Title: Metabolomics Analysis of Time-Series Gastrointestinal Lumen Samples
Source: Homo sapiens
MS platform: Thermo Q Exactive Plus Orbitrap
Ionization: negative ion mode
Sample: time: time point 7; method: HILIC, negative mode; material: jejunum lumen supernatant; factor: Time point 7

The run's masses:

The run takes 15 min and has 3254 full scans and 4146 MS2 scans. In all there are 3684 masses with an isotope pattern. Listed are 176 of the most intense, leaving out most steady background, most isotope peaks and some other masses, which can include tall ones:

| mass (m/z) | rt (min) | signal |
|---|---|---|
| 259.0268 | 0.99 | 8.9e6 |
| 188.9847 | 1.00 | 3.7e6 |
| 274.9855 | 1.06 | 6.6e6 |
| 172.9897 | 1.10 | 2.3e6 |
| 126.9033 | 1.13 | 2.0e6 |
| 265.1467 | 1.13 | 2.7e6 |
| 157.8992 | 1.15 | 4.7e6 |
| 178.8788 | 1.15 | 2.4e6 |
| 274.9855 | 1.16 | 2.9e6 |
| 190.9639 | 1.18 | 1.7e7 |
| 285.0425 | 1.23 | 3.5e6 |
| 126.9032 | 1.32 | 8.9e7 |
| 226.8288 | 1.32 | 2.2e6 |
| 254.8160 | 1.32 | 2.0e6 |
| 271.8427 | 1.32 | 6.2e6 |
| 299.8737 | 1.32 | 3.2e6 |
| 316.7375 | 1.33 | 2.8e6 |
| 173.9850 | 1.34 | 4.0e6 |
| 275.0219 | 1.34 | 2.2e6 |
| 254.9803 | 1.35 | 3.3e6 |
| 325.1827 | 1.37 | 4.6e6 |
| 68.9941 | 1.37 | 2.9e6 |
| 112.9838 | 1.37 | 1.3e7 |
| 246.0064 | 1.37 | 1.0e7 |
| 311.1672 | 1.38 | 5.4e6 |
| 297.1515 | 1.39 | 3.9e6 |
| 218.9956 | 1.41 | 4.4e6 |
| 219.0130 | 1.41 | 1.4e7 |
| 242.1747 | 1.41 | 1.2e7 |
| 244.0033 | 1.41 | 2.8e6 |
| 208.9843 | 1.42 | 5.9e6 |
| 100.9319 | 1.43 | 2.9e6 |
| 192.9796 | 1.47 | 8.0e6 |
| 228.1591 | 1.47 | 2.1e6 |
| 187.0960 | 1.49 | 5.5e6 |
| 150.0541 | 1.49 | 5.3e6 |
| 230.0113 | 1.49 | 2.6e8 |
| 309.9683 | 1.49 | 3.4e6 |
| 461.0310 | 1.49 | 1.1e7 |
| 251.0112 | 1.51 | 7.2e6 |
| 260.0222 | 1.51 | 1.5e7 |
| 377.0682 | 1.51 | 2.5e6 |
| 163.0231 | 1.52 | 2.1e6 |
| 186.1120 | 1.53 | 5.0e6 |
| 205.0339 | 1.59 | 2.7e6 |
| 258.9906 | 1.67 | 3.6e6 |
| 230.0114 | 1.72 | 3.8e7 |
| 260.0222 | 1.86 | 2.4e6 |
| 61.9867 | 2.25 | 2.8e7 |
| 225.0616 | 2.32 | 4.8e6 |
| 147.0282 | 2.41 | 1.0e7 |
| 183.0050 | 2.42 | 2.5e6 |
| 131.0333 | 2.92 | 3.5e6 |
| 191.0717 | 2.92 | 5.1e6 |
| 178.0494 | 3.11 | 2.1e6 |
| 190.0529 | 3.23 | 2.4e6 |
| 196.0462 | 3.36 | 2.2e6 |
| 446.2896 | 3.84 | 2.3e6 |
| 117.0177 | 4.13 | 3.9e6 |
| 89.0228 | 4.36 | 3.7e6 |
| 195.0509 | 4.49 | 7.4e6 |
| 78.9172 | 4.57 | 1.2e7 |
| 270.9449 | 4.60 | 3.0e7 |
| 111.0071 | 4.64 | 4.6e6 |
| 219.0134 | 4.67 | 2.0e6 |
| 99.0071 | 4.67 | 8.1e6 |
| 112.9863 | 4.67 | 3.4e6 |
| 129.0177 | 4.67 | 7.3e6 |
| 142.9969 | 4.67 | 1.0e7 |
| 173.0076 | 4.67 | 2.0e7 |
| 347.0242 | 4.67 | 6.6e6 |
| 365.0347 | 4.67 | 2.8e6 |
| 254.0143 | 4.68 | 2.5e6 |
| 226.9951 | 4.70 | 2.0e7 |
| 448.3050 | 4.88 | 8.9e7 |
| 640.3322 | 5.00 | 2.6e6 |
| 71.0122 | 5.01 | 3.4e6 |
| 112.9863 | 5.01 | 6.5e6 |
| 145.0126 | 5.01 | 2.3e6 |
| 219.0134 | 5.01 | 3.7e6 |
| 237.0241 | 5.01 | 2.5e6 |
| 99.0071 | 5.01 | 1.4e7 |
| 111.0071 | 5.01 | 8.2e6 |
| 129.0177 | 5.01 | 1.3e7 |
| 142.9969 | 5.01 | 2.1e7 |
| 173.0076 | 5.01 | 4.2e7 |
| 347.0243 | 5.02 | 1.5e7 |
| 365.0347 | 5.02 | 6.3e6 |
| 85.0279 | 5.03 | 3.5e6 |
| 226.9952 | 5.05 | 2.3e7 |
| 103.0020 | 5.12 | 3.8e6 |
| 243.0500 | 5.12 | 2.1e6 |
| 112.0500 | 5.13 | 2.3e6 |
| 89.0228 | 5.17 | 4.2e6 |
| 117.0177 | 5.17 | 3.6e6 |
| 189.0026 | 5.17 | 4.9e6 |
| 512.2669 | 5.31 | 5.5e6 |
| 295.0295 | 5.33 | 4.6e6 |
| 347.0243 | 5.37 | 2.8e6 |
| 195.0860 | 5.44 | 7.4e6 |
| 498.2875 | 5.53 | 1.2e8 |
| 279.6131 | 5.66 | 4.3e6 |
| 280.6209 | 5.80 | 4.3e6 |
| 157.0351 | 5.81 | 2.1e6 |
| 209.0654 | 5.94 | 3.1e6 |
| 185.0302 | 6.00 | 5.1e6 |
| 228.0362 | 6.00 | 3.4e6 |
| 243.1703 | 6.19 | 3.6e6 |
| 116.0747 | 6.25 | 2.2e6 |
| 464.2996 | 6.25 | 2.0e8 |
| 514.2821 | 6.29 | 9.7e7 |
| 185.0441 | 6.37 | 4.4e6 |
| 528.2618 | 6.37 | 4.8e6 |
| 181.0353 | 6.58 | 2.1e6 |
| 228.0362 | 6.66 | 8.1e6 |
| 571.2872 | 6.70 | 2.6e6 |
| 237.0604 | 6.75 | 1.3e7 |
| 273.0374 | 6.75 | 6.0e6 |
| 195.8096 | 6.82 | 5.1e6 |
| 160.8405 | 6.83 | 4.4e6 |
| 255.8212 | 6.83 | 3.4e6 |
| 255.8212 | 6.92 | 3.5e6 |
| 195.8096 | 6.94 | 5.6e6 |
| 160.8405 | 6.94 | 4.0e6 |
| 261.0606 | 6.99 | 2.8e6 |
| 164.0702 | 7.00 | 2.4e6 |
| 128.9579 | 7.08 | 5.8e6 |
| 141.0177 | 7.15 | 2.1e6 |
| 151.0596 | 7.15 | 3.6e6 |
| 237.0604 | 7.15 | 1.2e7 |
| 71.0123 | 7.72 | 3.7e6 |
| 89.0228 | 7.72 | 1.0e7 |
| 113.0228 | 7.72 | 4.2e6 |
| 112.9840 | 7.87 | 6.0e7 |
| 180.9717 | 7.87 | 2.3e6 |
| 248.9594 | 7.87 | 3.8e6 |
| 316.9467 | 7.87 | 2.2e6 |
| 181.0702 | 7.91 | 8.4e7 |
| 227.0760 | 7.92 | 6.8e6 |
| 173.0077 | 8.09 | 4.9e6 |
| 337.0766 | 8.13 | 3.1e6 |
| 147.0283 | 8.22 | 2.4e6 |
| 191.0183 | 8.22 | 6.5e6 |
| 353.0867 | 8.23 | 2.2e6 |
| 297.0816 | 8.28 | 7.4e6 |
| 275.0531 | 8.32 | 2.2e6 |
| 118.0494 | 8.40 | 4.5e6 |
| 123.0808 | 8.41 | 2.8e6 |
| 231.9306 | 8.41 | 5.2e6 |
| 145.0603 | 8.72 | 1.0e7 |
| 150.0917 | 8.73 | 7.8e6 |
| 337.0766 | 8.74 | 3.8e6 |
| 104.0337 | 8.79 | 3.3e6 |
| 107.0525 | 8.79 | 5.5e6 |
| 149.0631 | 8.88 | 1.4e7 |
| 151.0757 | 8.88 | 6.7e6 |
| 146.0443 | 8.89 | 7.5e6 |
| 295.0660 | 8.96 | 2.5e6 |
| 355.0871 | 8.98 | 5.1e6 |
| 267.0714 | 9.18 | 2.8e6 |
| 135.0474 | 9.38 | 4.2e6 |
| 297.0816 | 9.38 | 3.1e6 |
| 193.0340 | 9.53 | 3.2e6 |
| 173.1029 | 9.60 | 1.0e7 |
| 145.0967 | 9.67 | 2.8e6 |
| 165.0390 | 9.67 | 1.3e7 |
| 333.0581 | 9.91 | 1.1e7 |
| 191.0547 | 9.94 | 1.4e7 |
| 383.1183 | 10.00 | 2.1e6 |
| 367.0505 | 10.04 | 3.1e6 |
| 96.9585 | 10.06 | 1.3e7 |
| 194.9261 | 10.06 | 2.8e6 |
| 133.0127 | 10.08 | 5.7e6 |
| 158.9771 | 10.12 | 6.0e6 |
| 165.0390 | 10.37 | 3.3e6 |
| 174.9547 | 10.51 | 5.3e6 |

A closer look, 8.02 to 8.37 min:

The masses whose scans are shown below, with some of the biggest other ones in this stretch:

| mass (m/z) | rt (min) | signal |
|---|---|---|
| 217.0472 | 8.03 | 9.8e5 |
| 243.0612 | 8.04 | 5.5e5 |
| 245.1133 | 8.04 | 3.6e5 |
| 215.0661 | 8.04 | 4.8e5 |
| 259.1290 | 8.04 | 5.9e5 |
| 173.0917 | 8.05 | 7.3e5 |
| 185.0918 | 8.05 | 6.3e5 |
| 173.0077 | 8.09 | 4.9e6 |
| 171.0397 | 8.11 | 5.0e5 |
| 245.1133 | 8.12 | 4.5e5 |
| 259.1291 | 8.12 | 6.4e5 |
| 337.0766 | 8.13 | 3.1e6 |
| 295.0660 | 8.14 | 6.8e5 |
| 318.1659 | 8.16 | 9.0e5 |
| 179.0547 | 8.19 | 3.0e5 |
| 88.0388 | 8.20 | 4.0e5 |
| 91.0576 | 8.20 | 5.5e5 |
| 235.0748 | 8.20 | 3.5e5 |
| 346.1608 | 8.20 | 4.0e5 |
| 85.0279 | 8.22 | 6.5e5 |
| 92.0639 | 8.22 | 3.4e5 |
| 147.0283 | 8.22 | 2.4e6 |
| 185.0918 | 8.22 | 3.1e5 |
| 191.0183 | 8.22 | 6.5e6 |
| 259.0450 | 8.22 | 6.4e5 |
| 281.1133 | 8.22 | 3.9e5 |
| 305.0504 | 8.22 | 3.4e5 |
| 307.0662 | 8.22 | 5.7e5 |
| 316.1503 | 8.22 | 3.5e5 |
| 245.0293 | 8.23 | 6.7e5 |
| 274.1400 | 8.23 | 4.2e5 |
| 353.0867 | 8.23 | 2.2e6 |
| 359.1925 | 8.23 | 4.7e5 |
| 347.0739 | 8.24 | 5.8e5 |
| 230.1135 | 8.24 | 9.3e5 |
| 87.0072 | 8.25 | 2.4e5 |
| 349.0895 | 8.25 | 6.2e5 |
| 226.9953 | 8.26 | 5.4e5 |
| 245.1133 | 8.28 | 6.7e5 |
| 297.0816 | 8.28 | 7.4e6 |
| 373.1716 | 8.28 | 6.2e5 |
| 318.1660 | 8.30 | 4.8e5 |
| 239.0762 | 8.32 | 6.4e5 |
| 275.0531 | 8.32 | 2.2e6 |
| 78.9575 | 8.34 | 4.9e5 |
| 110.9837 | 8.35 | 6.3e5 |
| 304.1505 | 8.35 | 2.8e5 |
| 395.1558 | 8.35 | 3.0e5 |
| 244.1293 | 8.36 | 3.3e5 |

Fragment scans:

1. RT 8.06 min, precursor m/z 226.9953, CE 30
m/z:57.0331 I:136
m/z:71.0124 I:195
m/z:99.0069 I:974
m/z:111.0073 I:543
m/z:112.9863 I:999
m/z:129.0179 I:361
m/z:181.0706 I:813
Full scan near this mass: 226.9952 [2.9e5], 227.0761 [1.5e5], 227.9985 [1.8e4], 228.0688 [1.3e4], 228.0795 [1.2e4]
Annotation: Likely formula C6H9ClO7 ([M-H]-, ion C6H8ClO7-). A better scan would help confirm this. Confidence 0.75.
Ranked candidates:
- O=C1OC(C(O)CO)C2(O)OC12O as [M+Cl]-, p=6%
- 5-[(1S)-1,2-dihydroxyethyl]-4-hydroperoxyoxolane-2,3-dione, O=C1OC(C(O)CO)C(OO)C1=O as [M+Cl]-, p=5%
- 5-[(1S)-1,2-dihydroxyethyl]-3,3-dihydroxyoxolane-2,4-dione, O=C1OC(C(O)CO)C(=O)C1(O)O as [M+Cl]-, p=5%
- O=C(O)C(O)C(O)C(Cl)C(O)C(=O)O as [M-H]- (in silico), p=3%
- something else, p=81%
Fragment ions:
- 57.0331 = C3H5O-
- 71.0124 = C3H3O2-
- 99.0069 = C4H3O3-
- 111.0073 = C5H3O3-
- 112.9863 = C4HO4-
- 129.0179 = C5H5O4- loss of CH3ClO3

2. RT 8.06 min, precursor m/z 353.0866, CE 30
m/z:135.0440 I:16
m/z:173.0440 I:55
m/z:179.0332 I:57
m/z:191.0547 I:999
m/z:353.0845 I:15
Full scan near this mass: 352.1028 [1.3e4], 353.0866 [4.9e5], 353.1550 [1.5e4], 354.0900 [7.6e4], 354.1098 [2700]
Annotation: [M-H]- of C16H18O9, probably Chlorogenic Acid, O=C(C=Cc1ccc(O)c(O)c1)OC1CC(O)(C(=O)O)CC(O)C1O. Confidence 0.89.
Ranked candidates for C16H18O9 [M-H]-:
- Chlorogenic Acid, O=C(C=Cc1ccc(O)c(O)c1)OC1CC(O)(C(=O)O)CC(O)C1O, p=89%
- something else, p=11%
Fragment ions:
- 173.0440 = C7H9O5- (*C1CC(O)(C(=O)O)CC(O)C1O)
- 179.0332 = C9H7O4- caffeate
- 191.0547 = C7H11O6- quinate
- 353.0845 = C16H17O9- (precursor)

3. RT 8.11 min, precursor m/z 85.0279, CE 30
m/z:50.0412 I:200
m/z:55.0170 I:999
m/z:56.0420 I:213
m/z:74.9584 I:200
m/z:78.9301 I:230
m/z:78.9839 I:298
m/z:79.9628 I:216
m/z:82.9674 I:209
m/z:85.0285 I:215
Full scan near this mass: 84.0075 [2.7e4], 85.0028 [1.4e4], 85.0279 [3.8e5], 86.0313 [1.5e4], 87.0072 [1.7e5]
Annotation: Neutral losses: CH2O to 55.0170. Fragments with one fitting formula: 55.0170 C3H3O-. Candidate ion formulas, none certain: C4H5O2- 0.46.

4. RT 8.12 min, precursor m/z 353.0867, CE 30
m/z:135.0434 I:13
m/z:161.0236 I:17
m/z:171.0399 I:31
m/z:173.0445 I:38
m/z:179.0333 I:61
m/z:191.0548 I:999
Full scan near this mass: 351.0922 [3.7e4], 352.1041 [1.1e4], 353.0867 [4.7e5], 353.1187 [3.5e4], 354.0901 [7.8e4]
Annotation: [M-H]- of C16H18O9, probably Chlorogenic Acid, O=C(C=Cc1ccc(O)c(O)c1)OC1CC(O)(C(=O)O)CC(O)C1O. Confidence 0.89. Likely class: Organooxygen compounds.
Ranked candidates for C16H18O9 [M-H]-:
- Chlorogenic Acid, O=C(C=Cc1ccc(O)c(O)c1)OC1CC(O)(C(=O)O)CC(O)C1O, p=89%
- something else, p=11%
Fragment ions:
- 179.0333 = C9H7O4- caffeate
- 191.0548 = C7H11O6- quinate

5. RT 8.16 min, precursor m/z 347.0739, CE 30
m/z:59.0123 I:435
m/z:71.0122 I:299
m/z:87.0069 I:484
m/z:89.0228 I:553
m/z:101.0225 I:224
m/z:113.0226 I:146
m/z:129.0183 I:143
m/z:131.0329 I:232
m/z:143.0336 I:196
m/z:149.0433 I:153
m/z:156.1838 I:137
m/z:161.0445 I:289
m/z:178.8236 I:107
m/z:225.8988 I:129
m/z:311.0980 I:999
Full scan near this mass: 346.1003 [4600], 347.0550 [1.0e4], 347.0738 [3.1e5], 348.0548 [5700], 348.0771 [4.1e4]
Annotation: Tentative composition C11H20ClO10-. Confidence 0.66.
Ranked candidates for C11H20O10 [M+Cl]-:
- Arabino-galactose, OCC1OC(O)C(O)C(OC2OCC(O)C(O)C2O)C1O, p=4%
- Vicianose, OC1COC(OCC2OC(O)C(O)C(O)C2O)C(O)C1O, p=4%
- beta-Gal-(1->3)-Ara, OCC1OC(OC2C(O)COC(O)C2O)C(O)C(O)C1O, p=3%
- something else, p=89%
Fragment ions:
- 59.0123 = C2H3O2-
- 71.0122 = C3H3O2-
- 87.0069 = C3H3O3-
- 89.0228 = C3H5O3-
- 101.0225 = C4H5O3-
- 113.0226 = C5H5O3-
- 129.0183 = C5H5O4-
- 131.0329 = C5H7O4-
- 143.0336 = C6H7O4-
- 149.0433 = C5H9O5-
- 161.0445 = C6H9O5-
- 311.0980 = C11H19O10- loss of HCl

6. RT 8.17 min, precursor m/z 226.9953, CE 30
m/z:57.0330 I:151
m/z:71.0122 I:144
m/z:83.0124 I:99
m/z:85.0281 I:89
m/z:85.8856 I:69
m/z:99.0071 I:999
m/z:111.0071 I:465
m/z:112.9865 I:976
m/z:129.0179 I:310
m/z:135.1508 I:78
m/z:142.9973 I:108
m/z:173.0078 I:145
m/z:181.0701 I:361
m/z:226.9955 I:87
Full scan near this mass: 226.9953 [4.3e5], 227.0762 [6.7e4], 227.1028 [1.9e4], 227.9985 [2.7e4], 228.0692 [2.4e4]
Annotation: Likely formula C6H9ClO7 ([M-H]-, ion C6H8ClO7-). A better scan would help confirm this. Confidence 0.75.
Ranked candidates:
- O=C1OC(C(O)CO)C2(O)OC12O as [M+Cl]-, p=6%
- 5-[(1S)-1,2-dihydroxyethyl]-4-hydroperoxyoxolane-2,3-dione, O=C1OC(C(O)CO)C(OO)C1=O as [M+Cl]-, p=5%
- 5-[(1S)-1,2-dihydroxyethyl]-3,3-dihydroxyoxolane-2,4-dione, O=C1OC(C(O)CO)C(=O)C1(O)O as [M+Cl]-, p=5%
- O=C(O)C(O)C(O)C(Cl)C(O)C(=O)O as [M-H]- (in silico), p=3%
- something else, p=81%
Fragment ions:
- 57.0330 = C3H5O-
- 71.0122 = C3H3O2-
- 83.0124 = C4H3O2-
- 85.0281 = C4H5O2-
- 99.0071 = C4H3O3-
- 111.0071 = C5H3O3-
- 112.9865 = C4HO4-
- 129.0179 = C5H5O4- loss of CH3ClO3
- 142.9973 = C5H3O5-
- 173.0078 = C6H5O6-
- 226.9955 = C6H8ClO7- (precursor)

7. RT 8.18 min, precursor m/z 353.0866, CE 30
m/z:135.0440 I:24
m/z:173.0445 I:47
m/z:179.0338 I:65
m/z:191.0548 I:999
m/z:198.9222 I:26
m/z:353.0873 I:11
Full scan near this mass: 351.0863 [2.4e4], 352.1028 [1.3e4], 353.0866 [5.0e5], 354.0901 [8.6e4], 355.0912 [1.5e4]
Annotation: [M-H]- of C16H18O9; probably Chlorogenic Acid, O=C(C=Cc1ccc(O)c(O)c1)OC1CC(O)(C(=O)O)CC(O)C1O or a near isomer. Confidence 0.89.
Ranked candidates for C16H18O9 [M-H]-:
- Chlorogenic Acid, O=C(C=Cc1ccc(O)c(O)c1)OC1CC(O)(C(=O)O)CC(O)C1O, p=26%
- Cryptochlorogenic acid, O=C(C=Cc1ccc(O)c(O)c1)OC1C(O)CC(O)(C(=O)O)CC1O, p=14%
- 1-Caffeoylquinic acid, O=C(C=Cc1ccc(O)c(O)c1)OC1(C(=O)O)CC(O)C(O)C(O)C1, p=8%
- something else, p=52%
Fragment ions:
- 173.0445 = C7H9O5-
- 179.0338 = C9H7O4-
- 191.0548 = C7H11O6-
- 353.0873 = C16H17O9- (precursor)

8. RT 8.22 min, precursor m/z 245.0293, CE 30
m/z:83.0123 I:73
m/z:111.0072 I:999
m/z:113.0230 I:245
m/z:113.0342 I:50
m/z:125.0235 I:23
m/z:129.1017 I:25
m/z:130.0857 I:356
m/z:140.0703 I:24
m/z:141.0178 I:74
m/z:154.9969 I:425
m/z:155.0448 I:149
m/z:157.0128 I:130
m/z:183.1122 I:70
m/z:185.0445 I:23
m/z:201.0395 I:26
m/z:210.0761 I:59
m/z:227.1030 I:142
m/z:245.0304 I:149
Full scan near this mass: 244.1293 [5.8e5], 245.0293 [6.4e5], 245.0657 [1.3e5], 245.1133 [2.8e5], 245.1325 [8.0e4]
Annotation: Tentative composition C9H9O8-. Confidence 0.73.
Fragment ions:
- 83.0123 = C4H3O2-
- 111.0072 = C5H3O3-
- 113.0230 = C5H5O3-
- 141.0178 = C6H5O4-
- 157.0128 = C6H5O5- loss of C3H4O3
- 245.0304 = C9H9O8- (precursor)

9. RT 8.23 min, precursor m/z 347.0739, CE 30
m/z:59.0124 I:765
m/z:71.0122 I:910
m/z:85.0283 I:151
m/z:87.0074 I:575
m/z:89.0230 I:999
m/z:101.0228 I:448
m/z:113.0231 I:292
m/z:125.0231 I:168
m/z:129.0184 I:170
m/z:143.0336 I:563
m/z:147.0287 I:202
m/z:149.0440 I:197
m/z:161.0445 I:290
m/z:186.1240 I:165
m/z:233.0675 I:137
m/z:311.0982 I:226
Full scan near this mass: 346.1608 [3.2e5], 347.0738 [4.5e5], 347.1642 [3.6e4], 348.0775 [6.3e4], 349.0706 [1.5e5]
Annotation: Tentative composition C11H20ClO10-. Confidence 0.66.
Ranked candidates for C11H20O10 [M+Cl]-:
- Arabino-galactose, OCC1OC(O)C(O)C(OC2OCC(O)C(O)C2O)C1O, p=4%
- Vicianose, OC1COC(OCC2OC(O)C(O)C(O)C2O)C(O)C1O, p=4%
- beta-Gal-(1->3)-Ara, OCC1OC(OC2C(O)COC(O)C2O)C(O)C(O)C1O, p=3%
- something else, p=89%
Fragment ions:
- 59.0124 = C2H3O2-
- 71.0122 = C3H3O2-
- 85.0283 = C4H5O2-
- 87.0074 = C3H3O3-
- 89.0230 = C3H5O3-
- 101.0228 = C4H5O3-
- 113.0231 = C5H5O3-
- 125.0231 = C6H5O3-
- 129.0184 = C5H5O4-
- 143.0336 = C6H7O4-
- 147.0287 = C5H7O5-
- 149.0440 = C5H9O5-
- 161.0445 = C6H9O5-
- 311.0982 = C11H19O10- loss of HCl

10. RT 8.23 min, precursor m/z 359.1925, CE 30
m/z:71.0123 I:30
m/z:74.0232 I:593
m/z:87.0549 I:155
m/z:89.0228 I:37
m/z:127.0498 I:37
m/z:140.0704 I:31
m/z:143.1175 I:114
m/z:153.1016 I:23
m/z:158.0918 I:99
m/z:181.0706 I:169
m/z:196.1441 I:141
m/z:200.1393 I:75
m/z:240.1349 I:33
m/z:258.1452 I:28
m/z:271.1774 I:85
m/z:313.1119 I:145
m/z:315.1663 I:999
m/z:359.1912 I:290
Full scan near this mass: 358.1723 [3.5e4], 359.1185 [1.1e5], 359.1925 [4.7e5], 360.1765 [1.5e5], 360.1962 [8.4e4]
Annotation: Likely formula C15H28N4O6 ([M-H]-, ion C15H27N4O6-). Confidence 0.96.
Ranked candidates for C15H28N4O6 [M-H]-:
- CC(N)C(=O)NC(C)C(=O)NC(C(=O)NC(C(=O)O)C(C)O)C(C)C (in silico), p=22%
- something else, p=78%
Fragment ions:
- 74.0232 = C2H4NO2-
- 87.0549 = C3H7N2O-
- 143.1175 = C7H15N2O-
- 158.0918 = C6H12N3O2-
- 196.1441 = C10H18N3O-
- 200.1393 = C9H18N3O2-
- 271.1774 = C12H23N4O3- loss of C3H4O3
- 315.1663 = C13H23N4O5- loss of C2H4O
- 359.1912 = C15H27N4O6- (precursor)

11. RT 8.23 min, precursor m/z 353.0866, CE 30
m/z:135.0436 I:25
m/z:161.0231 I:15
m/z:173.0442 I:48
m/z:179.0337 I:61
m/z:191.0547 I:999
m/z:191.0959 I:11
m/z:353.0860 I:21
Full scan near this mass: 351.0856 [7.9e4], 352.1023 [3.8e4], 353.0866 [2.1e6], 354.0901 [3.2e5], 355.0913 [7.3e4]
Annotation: [M-H]- of C16H18O9, probably Chlorogenic Acid, O=C(C=Cc1ccc(O)c(O)c1)OC1CC(O)(C(=O)O)CC(O)C1O. Confidence 0.89. Likely class: Organooxygen compounds.
Ranked candidates for C16H18O9 [M-H]-:
- Chlorogenic Acid, O=C(C=Cc1ccc(O)c(O)c1)OC1CC(O)(C(=O)O)CC(O)C1O, p=89%
- something else, p=11%
Fragment ions:
- 173.0442 = C7H9O5- (*C1CC(O)(C(=O)O)CC(O)C1O)
- 179.0337 = C9H7O4- caffeate
- 191.0547 = C7H11O6- quinate
- 353.0860 = C16H17O9- (precursor)

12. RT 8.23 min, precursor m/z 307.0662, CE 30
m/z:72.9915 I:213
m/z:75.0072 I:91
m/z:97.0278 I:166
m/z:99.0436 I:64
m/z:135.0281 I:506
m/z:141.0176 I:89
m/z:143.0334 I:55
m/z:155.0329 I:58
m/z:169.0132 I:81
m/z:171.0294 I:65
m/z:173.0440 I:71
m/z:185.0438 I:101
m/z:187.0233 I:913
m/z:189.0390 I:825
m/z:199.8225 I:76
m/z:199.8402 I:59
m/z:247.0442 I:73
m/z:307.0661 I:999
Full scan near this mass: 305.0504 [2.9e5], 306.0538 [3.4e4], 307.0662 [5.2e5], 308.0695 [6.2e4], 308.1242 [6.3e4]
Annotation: The ion is C11H15O10-. This ion alone may not settle the call. Confidence 0.97.
Fragment ions:
- 72.9915 = C2HO3-
- 75.0072 = C2H3O3-
- 97.0278 = C5H5O2-
- 99.0436 = C5H7O2-
- 135.0281 = C4H7O5-
- 141.0176 = C6H5O4-
- 143.0334 = C6H7O4-
- 155.0329 = C7H7O4-
- 169.0132 = C7H5O5-
- 171.0294 = C7H7O5-
- 173.0440 = C7H9O5-
- 185.0438 = C8H9O5-
- 187.0233 = C7H7O6-
- 189.0390 = C7H9O6-
- 247.0442 = C9H11O8- loss of C2H4O2
- 307.0661 = C11H15O10- (precursor)

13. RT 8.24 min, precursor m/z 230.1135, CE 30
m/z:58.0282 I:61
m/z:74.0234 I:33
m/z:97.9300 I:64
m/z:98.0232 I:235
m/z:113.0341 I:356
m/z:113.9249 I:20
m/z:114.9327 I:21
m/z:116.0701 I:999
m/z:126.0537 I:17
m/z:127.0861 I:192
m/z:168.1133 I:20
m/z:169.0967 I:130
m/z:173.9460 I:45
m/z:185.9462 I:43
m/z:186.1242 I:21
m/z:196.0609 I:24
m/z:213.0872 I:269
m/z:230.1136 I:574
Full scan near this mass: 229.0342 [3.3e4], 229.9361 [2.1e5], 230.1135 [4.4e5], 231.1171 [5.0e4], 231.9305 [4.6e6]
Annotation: The ion is C9H16N3O4-. Confidence 1.00.
Fragment ions:
- 58.0282 = C2H4NO-
- 98.0232 = C4H4NO2-
- 113.0341 = C4H5N2O2-
- 116.0701 = C5H10NO2-
- 127.0861 = C6H11N2O-
- 169.0967 = C8H13N2O2- loss of CH3NO2
- 213.0872 = C9H13N2O4- loss of NH3
- 230.1136 = C9H16N3O4- (precursor)

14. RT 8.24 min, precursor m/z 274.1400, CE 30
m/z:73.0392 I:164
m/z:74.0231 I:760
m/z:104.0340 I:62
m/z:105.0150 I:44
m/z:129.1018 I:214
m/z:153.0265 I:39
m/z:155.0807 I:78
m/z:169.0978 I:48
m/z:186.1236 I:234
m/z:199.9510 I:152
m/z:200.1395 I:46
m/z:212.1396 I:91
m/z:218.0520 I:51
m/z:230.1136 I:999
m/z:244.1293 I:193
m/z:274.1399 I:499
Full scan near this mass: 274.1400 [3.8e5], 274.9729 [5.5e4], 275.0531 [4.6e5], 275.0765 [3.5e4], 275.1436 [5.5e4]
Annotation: Likely formula C11H21N3O5 ([M-H]-, ion C11H20N3O5-). Confidence 0.99. Likely class: Carboxylic acids and derivatives.
Ranked candidates for C11H21N3O5 [M-H]-:
- Gly-Val-Thr, CC(C)C(NC(=O)CN)C(=O)NC(C(=O)O)C(C)O, p=50%
- something else, p=50%
Fragment ions:
- 73.0392 = C2H5N2O-
- 74.0231 = C2H4NO2-
- 104.0340 = C3H6NO3-
- 129.1018 = C6H13N2O-
- 155.0807 = C7H11N2O2-
- 169.0978 = C8H13N2O2-
- 186.1236 = C8H16N3O2- loss of C3H4O3
- 200.1395 = C9H18N3O2- loss of C2H2O3
- 212.1396 = C10H18N3O2- loss of CH2O3
- 230.1136 = C9H16N3O4- loss of C2H4O
- 244.1293 = C10H18N3O4- loss of CH2O
- 274.1399 = C11H20N3O5- (precursor)

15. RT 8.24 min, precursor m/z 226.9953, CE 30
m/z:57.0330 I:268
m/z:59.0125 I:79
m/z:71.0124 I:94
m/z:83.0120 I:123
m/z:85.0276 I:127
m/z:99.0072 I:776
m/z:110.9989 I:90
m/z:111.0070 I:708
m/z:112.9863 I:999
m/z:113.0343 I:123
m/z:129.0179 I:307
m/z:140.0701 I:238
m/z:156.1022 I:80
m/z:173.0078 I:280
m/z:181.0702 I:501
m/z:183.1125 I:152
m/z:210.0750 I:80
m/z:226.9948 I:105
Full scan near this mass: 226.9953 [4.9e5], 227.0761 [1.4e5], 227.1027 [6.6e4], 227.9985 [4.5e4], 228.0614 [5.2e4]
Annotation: Likely formula C6H9ClO7 ([M-H]-, ion C6H8ClO7-). Confidence 0.77.
Ranked candidates:
- O=C1OC(C(O)CO)C2(O)OC12O as [M+Cl]-, p=8%
- 5-[(1S)-1,2-dihydroxyethyl]-4-hydroperoxyoxolane-2,3-dione, O=C1OC(C(O)CO)C(OO)C1=O as [M+Cl]-, p=7%
- 5-[(1S)-1,2-dihydroxyethyl]-3,3-dihydroxyoxolane-2,4-dione, O=C1OC(C(O)CO)C(=O)C1(O)O as [M+Cl]-, p=6%
- O=C(O)C(O)C(O)C(Cl)C(O)C(=O)O as [M-H]- (in silico), p=4%
- something else, p=75%
Fragment ions:
- 57.0330 = C3H5O-
- 59.0125 = C2H3O2-
- 71.0124 = C3H3O2-
- 83.0120 = C4H3O2-
- 85.0276 = C4H5O2-
- 99.0072 = C4H3O3-
- 111.0070 = C5H3O3-
- 112.9863 = C4HO4-
- 129.0179 = C5H5O4- loss of CH3ClO3
- 173.0078 = C6H5O6-
- 226.9948 = C6H8ClO7- (precursor)

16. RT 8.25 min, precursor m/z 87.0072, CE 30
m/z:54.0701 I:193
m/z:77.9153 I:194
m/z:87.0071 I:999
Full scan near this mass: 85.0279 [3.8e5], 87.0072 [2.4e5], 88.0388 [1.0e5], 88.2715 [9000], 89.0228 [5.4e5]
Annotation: Tentative composition C3H3O3-.

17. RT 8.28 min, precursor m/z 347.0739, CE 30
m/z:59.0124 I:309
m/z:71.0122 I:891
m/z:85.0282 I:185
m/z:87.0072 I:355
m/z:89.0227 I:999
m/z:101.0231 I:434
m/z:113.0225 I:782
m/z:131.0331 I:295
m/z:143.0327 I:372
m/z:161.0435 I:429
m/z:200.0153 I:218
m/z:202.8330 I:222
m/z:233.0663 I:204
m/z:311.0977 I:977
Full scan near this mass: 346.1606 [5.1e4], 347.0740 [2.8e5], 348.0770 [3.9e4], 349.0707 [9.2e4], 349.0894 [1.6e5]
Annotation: Tentative composition C11H20ClO10-. Confidence 0.66.
Ranked candidates for C11H20O10 [M+Cl]-:
- Arabino-galactose, OCC1OC(O)C(O)C(OC2OCC(O)C(O)C2O)C1O, p=4%
- Vicianose, OC1COC(OCC2OC(O)C(O)C(O)C2O)C(O)C1O, p=4%
- beta-Gal-(1->3)-Ara, OCC1OC(OC2C(O)COC(O)C2O)C(O)C(O)C1O, p=3%
- something else, p=89%
Fragment ions:
- 59.0124 = C2H3O2-
- 71.0122 = C3H3O2-
- 85.0282 = C4H5O2-
- 87.0072 = C3H3O3-
- 89.0227 = C3H5O3-
- 101.0231 = C4H5O3-
- 113.0225 = C5H5O3-
- 131.0331 = C5H7O4-
- 143.0327 = C6H7O4-
- 161.0435 = C6H9O5-
- 233.0663 = C9H13O7-
- 311.0977 = C11H19O10- loss of HCl

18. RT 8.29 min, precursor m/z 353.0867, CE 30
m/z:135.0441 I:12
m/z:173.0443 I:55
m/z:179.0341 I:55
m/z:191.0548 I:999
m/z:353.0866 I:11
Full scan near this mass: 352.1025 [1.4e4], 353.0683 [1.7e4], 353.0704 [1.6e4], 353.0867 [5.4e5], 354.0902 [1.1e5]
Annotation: [M-H]- of C16H18O9, probably Chlorogenic Acid, O=C(C=Cc1ccc(O)c(O)c1)OC1CC(O)(C(=O)O)CC(O)C1O. Confidence 0.89. Likely class: Organooxygen compounds.
Ranked candidates for C16H18O9 [M-H]-:
- Chlorogenic Acid, O=C(C=Cc1ccc(O)c(O)c1)OC1CC(O)(C(=O)O)CC(O)C1O, p=89%
- something else, p=11%
Fragment ions:
- 173.0443 = C7H9O5- (*C1CC(O)(C(=O)O)CC(O)C1O)
- 179.0341 = C9H7O4- caffeate
- 191.0548 = C7H11O6- quinate
- 353.0866 = C16H17O9- (precursor)

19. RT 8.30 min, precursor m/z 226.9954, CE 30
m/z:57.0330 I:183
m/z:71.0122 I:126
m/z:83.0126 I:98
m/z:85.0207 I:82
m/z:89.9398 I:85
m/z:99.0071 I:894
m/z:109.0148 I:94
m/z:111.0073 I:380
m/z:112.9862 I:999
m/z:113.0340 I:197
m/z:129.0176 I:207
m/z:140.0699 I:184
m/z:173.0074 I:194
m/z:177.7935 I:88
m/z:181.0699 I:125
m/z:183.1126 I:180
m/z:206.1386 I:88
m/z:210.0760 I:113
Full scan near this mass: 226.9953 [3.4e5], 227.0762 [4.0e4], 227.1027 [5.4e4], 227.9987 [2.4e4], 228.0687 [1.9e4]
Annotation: Tentative composition C6H8ClO7-. Confidence 0.60.
Ranked candidates for C6H8O7 [M+Cl]-:
- O=C1OC(C(O)CO)C2(O)OC12O, p=8%
- 5-[(1S)-1,2-dihydroxyethyl]-3,3-dihydroxyoxolane-2,4-dione, O=C1OC(C(O)CO)C(=O)C1(O)O, p=7%
- 5-[(1S)-1,2-dihydroxyethyl]-3,4,5-trihydroxyfuran-2-one, O=C1OC(O)(C(O)CO)C(O)=C1O, p=6%
- O=C1OC(C(O)CO)C(O)=C1OO, p=6%
- O=C1OC(C(O)CO)C(O)(O)C1=O (in silico), p=5%
- something else, p=68%
Fragment ions:
- 57.0330 = C3H5O-
- 71.0122 = C3H3O2-
- 83.0126 = C4H3O2-
- 99.0071 = C4H3O3-
- 109.0148 = C2H5O5-
- 111.0073 = C5H3O3-
- 112.9862 = C4HO4-
- 129.0176 = C5H5O4- loss of CH3ClO3
- 173.0074 = C6H5O6-

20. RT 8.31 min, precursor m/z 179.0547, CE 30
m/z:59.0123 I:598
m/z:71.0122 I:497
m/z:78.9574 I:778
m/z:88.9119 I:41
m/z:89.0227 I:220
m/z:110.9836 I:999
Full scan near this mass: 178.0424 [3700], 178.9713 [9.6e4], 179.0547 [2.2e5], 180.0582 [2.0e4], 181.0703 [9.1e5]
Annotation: Tentative composition C6H11O6-. Much of the strong signal is not assigned to this ion.

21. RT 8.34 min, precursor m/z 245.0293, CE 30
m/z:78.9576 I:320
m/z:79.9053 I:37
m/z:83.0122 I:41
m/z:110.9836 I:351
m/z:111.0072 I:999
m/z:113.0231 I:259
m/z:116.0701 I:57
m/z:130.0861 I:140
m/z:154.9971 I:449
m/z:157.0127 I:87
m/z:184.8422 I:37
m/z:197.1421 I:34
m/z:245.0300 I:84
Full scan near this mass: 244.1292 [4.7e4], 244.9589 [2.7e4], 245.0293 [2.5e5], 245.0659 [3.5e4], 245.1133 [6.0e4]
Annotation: Tentative composition C9H9O8-. Confidence 0.73.
Fragment ions:
- 83.0122 = C4H3O2-
- 111.0072 = C5H3O3-
- 113.0231 = C5H5O3-
- 157.0127 = C6H5O5- loss of C3H4O3
- 245.0300 = C9H9O8- (precursor)

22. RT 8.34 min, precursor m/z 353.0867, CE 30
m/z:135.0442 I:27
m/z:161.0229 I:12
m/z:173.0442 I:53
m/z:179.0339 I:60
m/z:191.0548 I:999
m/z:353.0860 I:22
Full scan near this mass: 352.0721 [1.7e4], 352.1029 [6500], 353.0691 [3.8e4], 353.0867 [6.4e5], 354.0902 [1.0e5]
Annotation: [M-H]- of C16H18O9, probably Chlorogenic Acid, O=C(C=Cc1ccc(O)c(O)c1)OC1CC(O)(C(=O)O)CC(O)C1O. Confidence 0.89. Likely class: Organooxygen compounds.
Ranked candidates for C16H18O9 [M-H]-:
- Chlorogenic Acid, O=C(C=Cc1ccc(O)c(O)c1)OC1CC(O)(C(=O)O)CC(O)C1O, p=89%
- something else, p=11%
Fragment ions:
- 173.0442 = C7H9O5- (*C1CC(O)(C(=O)O)CC(O)C1O)
- 179.0339 = C9H7O4- caffeate
- 191.0548 = C7H11O6- quinate
- 353.0860 = C16H17O9- (precursor)

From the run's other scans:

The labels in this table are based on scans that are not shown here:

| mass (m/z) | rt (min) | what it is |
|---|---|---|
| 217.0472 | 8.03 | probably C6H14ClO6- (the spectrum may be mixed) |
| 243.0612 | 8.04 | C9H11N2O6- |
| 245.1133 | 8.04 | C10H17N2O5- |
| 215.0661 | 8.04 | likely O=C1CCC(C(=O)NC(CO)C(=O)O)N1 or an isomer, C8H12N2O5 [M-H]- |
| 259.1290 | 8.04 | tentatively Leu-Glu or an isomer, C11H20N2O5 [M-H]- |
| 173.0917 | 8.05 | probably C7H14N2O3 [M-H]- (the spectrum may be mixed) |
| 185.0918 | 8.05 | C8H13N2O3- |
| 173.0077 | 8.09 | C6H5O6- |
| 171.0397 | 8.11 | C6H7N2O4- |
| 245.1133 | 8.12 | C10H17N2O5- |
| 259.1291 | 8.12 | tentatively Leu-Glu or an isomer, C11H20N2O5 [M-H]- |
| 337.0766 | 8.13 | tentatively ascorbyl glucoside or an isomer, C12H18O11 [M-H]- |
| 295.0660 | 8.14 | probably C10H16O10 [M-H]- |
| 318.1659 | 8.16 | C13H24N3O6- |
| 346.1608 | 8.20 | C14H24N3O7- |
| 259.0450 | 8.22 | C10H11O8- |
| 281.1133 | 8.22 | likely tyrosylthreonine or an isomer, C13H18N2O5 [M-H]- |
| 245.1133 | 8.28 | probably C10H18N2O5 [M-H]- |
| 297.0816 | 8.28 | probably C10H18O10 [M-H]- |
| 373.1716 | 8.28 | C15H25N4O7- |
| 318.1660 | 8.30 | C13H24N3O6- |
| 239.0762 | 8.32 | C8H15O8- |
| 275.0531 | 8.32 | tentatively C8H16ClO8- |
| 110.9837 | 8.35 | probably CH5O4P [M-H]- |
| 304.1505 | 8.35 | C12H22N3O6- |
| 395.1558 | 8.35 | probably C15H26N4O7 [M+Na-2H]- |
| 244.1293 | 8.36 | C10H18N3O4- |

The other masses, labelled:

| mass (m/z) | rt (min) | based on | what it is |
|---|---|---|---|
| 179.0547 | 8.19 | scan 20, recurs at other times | tentatively C6H11O6- (the spectrum may be mixed) (perhaps background, or a peak's tail) |
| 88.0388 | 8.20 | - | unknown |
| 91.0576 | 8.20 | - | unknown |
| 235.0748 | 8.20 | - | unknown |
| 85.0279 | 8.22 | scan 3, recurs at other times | unknown (perhaps background, or a peak's tail) |
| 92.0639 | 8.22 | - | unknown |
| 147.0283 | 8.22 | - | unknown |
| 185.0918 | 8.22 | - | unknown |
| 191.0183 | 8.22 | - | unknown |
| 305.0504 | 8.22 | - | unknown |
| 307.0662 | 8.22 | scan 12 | probably C11H15O10- |
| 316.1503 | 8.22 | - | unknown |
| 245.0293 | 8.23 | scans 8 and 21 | tentatively C9H9O8- |
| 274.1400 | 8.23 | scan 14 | probably C11H21N3O5 [M-H]- |
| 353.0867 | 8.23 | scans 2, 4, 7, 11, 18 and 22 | likely Chlorogenic Acid, C16H18O9 [M-H]- |
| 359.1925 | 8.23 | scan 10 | probably C15H28N4O6 [M-H]- |
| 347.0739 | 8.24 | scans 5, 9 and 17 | tentatively C11H20ClO10- |
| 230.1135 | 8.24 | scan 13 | C9H16N3O4- |
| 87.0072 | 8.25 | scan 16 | tentatively C3H3O3- |
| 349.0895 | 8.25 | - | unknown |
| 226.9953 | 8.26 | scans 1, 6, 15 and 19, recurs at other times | probably C6H9ClO7 [M-H]- (perhaps background, or a peak's tail) |
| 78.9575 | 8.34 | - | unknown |